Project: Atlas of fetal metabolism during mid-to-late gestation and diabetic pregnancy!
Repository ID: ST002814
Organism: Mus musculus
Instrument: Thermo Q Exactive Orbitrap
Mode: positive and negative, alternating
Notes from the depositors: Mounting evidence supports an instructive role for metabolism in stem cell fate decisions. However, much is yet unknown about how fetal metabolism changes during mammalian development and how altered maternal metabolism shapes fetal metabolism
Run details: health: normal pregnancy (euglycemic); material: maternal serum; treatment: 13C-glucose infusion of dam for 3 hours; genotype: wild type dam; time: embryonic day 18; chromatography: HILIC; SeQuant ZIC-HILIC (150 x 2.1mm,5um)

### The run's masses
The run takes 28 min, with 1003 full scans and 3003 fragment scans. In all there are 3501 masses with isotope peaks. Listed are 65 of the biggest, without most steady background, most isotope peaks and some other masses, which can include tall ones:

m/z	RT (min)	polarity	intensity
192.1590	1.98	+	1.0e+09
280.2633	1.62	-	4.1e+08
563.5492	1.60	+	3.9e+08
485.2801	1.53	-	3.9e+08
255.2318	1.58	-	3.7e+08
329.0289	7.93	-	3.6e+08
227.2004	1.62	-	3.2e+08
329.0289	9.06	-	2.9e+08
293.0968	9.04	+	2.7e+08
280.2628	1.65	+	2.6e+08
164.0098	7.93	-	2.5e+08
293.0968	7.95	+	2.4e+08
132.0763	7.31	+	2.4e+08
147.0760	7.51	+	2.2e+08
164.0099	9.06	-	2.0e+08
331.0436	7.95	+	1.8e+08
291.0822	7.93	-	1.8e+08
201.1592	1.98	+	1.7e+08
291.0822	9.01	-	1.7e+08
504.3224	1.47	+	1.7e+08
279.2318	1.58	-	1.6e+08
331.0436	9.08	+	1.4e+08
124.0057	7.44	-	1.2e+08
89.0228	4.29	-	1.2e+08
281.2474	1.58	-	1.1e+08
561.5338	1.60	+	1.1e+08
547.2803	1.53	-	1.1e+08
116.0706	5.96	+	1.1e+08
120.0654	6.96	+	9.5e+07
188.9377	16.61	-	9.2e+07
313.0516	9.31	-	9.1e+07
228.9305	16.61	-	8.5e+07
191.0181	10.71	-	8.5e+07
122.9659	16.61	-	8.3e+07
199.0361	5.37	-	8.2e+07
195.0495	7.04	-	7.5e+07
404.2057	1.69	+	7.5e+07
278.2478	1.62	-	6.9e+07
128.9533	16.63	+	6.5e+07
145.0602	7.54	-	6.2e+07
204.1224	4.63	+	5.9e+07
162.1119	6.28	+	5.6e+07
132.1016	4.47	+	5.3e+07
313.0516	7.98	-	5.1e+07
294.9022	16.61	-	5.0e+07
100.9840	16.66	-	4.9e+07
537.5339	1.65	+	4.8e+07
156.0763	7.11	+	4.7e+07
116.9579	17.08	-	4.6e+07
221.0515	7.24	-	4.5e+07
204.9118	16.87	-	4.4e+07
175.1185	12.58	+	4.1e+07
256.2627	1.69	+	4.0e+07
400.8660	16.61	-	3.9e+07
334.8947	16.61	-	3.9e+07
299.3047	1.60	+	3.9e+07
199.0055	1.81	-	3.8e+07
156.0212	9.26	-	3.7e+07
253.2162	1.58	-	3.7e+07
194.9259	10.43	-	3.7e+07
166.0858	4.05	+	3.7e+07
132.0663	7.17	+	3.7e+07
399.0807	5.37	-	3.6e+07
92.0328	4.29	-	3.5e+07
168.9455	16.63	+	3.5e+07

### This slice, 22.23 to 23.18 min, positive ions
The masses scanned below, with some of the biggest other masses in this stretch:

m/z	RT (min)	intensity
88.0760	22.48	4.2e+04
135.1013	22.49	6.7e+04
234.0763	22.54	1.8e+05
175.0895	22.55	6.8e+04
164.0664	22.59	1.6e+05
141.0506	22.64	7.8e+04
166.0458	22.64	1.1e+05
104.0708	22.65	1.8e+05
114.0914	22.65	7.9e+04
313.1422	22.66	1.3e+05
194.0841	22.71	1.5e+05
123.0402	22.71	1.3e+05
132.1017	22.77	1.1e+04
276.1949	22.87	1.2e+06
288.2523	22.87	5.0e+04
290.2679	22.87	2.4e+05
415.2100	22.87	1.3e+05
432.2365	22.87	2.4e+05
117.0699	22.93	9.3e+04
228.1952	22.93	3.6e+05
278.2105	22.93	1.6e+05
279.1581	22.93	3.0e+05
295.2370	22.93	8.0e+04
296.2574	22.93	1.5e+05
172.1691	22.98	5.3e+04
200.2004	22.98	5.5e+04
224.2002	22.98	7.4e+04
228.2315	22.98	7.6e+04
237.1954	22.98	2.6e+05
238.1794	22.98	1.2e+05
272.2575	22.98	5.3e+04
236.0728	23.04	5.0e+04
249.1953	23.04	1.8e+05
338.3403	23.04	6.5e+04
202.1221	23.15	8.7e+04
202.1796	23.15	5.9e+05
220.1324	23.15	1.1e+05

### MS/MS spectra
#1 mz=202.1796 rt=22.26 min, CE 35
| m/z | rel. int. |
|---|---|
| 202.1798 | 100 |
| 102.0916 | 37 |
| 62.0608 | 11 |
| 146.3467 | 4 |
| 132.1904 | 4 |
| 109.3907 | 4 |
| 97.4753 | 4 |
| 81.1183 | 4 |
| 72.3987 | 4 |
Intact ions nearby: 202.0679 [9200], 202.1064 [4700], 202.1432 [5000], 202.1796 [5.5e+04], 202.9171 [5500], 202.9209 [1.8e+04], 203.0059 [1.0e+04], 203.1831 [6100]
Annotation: [M+H]+ of C11H23NO2; probably 4-Hydroxy-1-(2-hydroxyethyl)-2,2,6,6-tetramethylpiperidine, CC1(C)CC(O)CC(C)(C)N1CCO or a near isomer.
Possible structures for C11H23NO2 [M+H]+ (probability):
35% 4-Hydroxy-1-(2-hydroxyethyl)-2,2,6,6-tetramethylpiperidine, CC1(C)CC(O)CC(C)(C)N1CCO
65% other
Peak assignments:
202.1798 precursor
102.0916 C5H12NO+ (loss of C6H12O)
62.0608 C2H8NO+ (loss of C9H16O)

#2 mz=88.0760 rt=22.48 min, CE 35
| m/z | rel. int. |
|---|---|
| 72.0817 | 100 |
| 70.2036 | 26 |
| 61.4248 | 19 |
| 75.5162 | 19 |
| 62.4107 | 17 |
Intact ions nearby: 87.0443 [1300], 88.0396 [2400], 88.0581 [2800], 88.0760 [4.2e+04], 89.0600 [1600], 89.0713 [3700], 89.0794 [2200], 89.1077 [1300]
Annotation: The ion is C4H10NO+. This scan alone may not settle the call.

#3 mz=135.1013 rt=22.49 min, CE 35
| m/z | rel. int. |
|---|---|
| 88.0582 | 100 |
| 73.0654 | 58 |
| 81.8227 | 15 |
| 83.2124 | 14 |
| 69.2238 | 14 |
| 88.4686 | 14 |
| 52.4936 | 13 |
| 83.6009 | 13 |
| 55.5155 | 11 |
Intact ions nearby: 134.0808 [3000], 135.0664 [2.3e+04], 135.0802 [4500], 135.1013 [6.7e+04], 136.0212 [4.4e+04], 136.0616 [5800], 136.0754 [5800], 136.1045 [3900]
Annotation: The ion is C6H15O3+. This scan alone may not settle the call. Some main peaks are unassigned, so the spectrum may be mixed.

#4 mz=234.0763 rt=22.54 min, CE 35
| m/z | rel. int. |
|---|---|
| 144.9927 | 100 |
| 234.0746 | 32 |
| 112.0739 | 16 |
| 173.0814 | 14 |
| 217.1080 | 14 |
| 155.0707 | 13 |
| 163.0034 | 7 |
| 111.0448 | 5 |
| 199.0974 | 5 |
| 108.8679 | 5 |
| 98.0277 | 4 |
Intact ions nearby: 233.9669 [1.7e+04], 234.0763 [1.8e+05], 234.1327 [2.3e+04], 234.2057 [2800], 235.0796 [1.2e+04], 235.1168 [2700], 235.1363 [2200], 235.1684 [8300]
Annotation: Tentatively C[N+](C)(CCO)CCCS(=O)(=O)[O-] (C7H17NO4S, [M+Na]+). Likely class: Organic sulfonic acids and derivatives.
Possible structures for C7H17NO4S [M+Na]+ (probability):
59% C[N+](C)(CCO)CCCS(=O)(=O)[O-]
41% other
Peak assignments:
234.0746 precursor
163.0034 C3H8NaO4S+ (loss of C4H9N)
144.9927 C3H6NaO3S+ (loss of C4H11NO)
112.0739 C4H11NNaO+ (loss of C3H6O3S)
111.0448 C6H7O2+

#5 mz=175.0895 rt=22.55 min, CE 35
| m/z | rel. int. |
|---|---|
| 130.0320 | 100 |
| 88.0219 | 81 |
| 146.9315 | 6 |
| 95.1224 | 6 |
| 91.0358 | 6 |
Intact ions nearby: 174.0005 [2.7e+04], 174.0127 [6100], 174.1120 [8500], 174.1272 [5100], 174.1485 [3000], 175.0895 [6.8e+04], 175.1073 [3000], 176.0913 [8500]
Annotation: Likely formula C7H14N2OS ([M+H]+, ion C7H15N2OS+).
Peak assignments:
130.0320 C5H8NOS+ (loss of C2H7N)
88.0219 C3H6NS+ (loss of C4H9NO)

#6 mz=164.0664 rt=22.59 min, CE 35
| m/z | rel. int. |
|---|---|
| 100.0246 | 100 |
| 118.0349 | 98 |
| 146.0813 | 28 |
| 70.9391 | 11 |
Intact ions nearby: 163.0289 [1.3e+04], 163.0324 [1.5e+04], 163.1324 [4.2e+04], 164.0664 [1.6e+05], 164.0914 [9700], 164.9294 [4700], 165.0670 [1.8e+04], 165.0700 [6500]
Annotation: Likely magnesium adduct ion: MgC6H10N3O+.

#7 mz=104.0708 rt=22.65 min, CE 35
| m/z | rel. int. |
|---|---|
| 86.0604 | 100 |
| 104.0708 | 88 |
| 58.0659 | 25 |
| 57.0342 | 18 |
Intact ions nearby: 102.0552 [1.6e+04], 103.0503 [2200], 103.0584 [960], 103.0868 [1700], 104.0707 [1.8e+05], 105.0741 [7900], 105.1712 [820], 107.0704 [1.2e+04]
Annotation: Tentatively 3-aminoisobutanoic acid, CC(CN)C(=O)O (C4H9NO2, [M+H]+).
Possible structures for C4H9NO2 [M+H]+ (probability):
62% 3-aminoisobutanoic acid, CC(CN)C(=O)O
38% other
Peak assignments:
104.0708 precursor
86.0604 C4H8NO+ (loss of H2O)
58.0659 C3H8N+ (loss of CH2O2)
57.0342 C3H5O+ (loss of CH5NO)

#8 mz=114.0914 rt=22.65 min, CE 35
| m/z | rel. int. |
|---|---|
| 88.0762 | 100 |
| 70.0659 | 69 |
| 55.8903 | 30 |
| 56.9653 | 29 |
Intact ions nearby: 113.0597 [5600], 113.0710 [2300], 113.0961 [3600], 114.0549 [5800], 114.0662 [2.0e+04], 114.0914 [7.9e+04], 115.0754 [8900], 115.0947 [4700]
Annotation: The ion is C6H12NO+.
Peak assignments:
88.0762 C4H10NO+ (loss of C2H2)
70.0659 C4H8N+ (loss of C2H4O)

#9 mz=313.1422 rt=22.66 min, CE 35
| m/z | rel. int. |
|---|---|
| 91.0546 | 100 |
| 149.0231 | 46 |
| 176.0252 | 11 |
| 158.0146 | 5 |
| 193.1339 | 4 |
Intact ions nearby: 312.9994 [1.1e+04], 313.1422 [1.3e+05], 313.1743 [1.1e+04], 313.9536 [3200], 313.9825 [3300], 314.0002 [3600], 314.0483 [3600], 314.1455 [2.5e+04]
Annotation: [M+H]+ of C19H20O4; probably Benzyl butyl phthalate, CCCCOC(=O)c1ccccc1C(=O)OCc1ccccc1 or a near isomer. Likely class: Benzene and substituted derivatives.
Peak assignments:
149.0231 C8H5O3+ (loss of C11H16O)
91.0546 C7H7+

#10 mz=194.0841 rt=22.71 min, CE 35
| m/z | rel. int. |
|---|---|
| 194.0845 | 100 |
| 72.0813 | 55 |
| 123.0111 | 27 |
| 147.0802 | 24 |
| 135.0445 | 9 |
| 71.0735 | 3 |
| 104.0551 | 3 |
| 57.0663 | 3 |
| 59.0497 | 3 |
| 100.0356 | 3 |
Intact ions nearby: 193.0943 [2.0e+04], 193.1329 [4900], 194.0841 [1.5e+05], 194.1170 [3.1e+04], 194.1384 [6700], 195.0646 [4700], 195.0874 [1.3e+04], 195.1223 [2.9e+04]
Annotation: Tentative composition C7H16NO3S+.
Peak assignments:
194.0845 precursor
123.0111 C3H7O3S+ (loss of C4H9N)
72.0813 C4H10N+ (loss of C3H6O3S)
59.0497 C3H7O+ (loss of C4H9NO2S)

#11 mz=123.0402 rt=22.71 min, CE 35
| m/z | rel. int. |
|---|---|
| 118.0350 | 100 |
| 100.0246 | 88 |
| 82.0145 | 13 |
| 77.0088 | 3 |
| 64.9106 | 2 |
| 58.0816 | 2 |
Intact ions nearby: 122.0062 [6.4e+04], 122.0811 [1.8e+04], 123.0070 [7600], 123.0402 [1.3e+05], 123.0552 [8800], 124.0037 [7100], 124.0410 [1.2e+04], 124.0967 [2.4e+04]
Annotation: Likely magnesium adduct ion: MgC4H7N2O+.

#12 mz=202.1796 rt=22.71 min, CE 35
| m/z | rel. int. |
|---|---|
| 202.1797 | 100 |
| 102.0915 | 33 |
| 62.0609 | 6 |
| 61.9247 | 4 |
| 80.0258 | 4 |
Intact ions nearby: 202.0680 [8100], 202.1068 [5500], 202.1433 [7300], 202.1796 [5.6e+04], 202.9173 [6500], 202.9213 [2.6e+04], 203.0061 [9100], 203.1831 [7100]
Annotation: Likely 4-Hydroxy-1-(2-hydroxyethyl)-2,2,6,6-tetramethylpiperidine, CC1(C)CC(O)CC(C)(C)N1CCO (C11H23NO2, [M+H]+). The spectrum may be mixed.
Possible structures for C11H23NO2 [M+H]+ (probability):
77% 4-Hydroxy-1-(2-hydroxyethyl)-2,2,6,6-tetramethylpiperidine, CC1(C)CC(O)CC(C)(C)N1CCO
23% other
Peak assignments:
202.1797 precursor
102.0915 C5H12NO+ (loss of C6H12O)
62.0609 C2H8NO+ (loss of C9H16O)

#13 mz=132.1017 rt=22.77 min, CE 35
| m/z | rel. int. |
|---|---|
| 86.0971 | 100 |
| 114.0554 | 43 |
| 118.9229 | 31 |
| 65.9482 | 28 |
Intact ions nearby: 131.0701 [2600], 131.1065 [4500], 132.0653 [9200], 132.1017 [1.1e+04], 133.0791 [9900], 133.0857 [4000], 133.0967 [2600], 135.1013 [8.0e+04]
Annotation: Likely formula C6H13NO2 ([M+H]+, ion C6H14NO2+). Some main peaks are unassigned, so the spectrum may be mixed.

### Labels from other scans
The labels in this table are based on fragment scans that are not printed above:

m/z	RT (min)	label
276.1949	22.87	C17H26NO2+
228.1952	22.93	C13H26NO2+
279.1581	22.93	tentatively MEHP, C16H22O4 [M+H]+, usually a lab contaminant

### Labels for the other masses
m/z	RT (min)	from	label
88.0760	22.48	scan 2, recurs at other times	probably C4H10NO+ (perhaps background, or a peak's tail)
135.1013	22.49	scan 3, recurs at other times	probably C6H15O3+ (the spectrum may be mixed) (perhaps background, or a peak's tail)
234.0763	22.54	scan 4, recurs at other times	tentatively C[N+](C)(CCO)CCCS(=O)(=O)[O-], C7H17NO4S [M+Na]+, usually a lab contaminant (perhaps background, or a peak's tail)
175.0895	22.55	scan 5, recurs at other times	probably C7H14N2OS [M+H]+ (perhaps background, or a peak's tail)
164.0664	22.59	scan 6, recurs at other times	probably a magnesium adduct ion (perhaps background, or a peak's tail)
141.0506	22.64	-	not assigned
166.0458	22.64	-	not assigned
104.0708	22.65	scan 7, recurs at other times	tentatively 3-aminoisobutanoic acid, C4H9NO2 [M+H]+ (perhaps background, or a peak's tail)
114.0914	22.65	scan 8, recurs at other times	C6H12NO+ (perhaps background, or a peak's tail)
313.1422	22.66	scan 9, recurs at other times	likely Benzyl butyl phthalate or an isomer, C19H20O4 [M+H]+, usually a lab contaminant (perhaps background, or a peak's tail)
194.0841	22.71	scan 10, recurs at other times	tentatively C7H16NO3S+ (perhaps background, or a peak's tail)
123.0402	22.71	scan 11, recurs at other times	probably a magnesium adduct ion (perhaps background, or a peak's tail)
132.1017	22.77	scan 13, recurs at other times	probably C6H13NO2 [M+H]+ (the spectrum may be mixed) (perhaps background, or a peak's tail)
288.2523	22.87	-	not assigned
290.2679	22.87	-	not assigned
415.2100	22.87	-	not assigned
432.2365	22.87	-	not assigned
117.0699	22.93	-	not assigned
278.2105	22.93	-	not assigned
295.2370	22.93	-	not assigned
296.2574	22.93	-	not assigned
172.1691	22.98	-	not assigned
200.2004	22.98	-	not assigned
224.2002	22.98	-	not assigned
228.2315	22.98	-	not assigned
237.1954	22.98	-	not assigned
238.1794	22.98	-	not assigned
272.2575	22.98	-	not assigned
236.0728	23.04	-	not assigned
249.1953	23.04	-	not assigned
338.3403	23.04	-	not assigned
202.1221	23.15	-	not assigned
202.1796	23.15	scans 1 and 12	likely 4-Hydroxy-1-(2-hydroxyethyl)-2,2,6,6-tetramethylpiperidine or an isomer, C11H23NO2 [M+H]+, usually a lab contaminant
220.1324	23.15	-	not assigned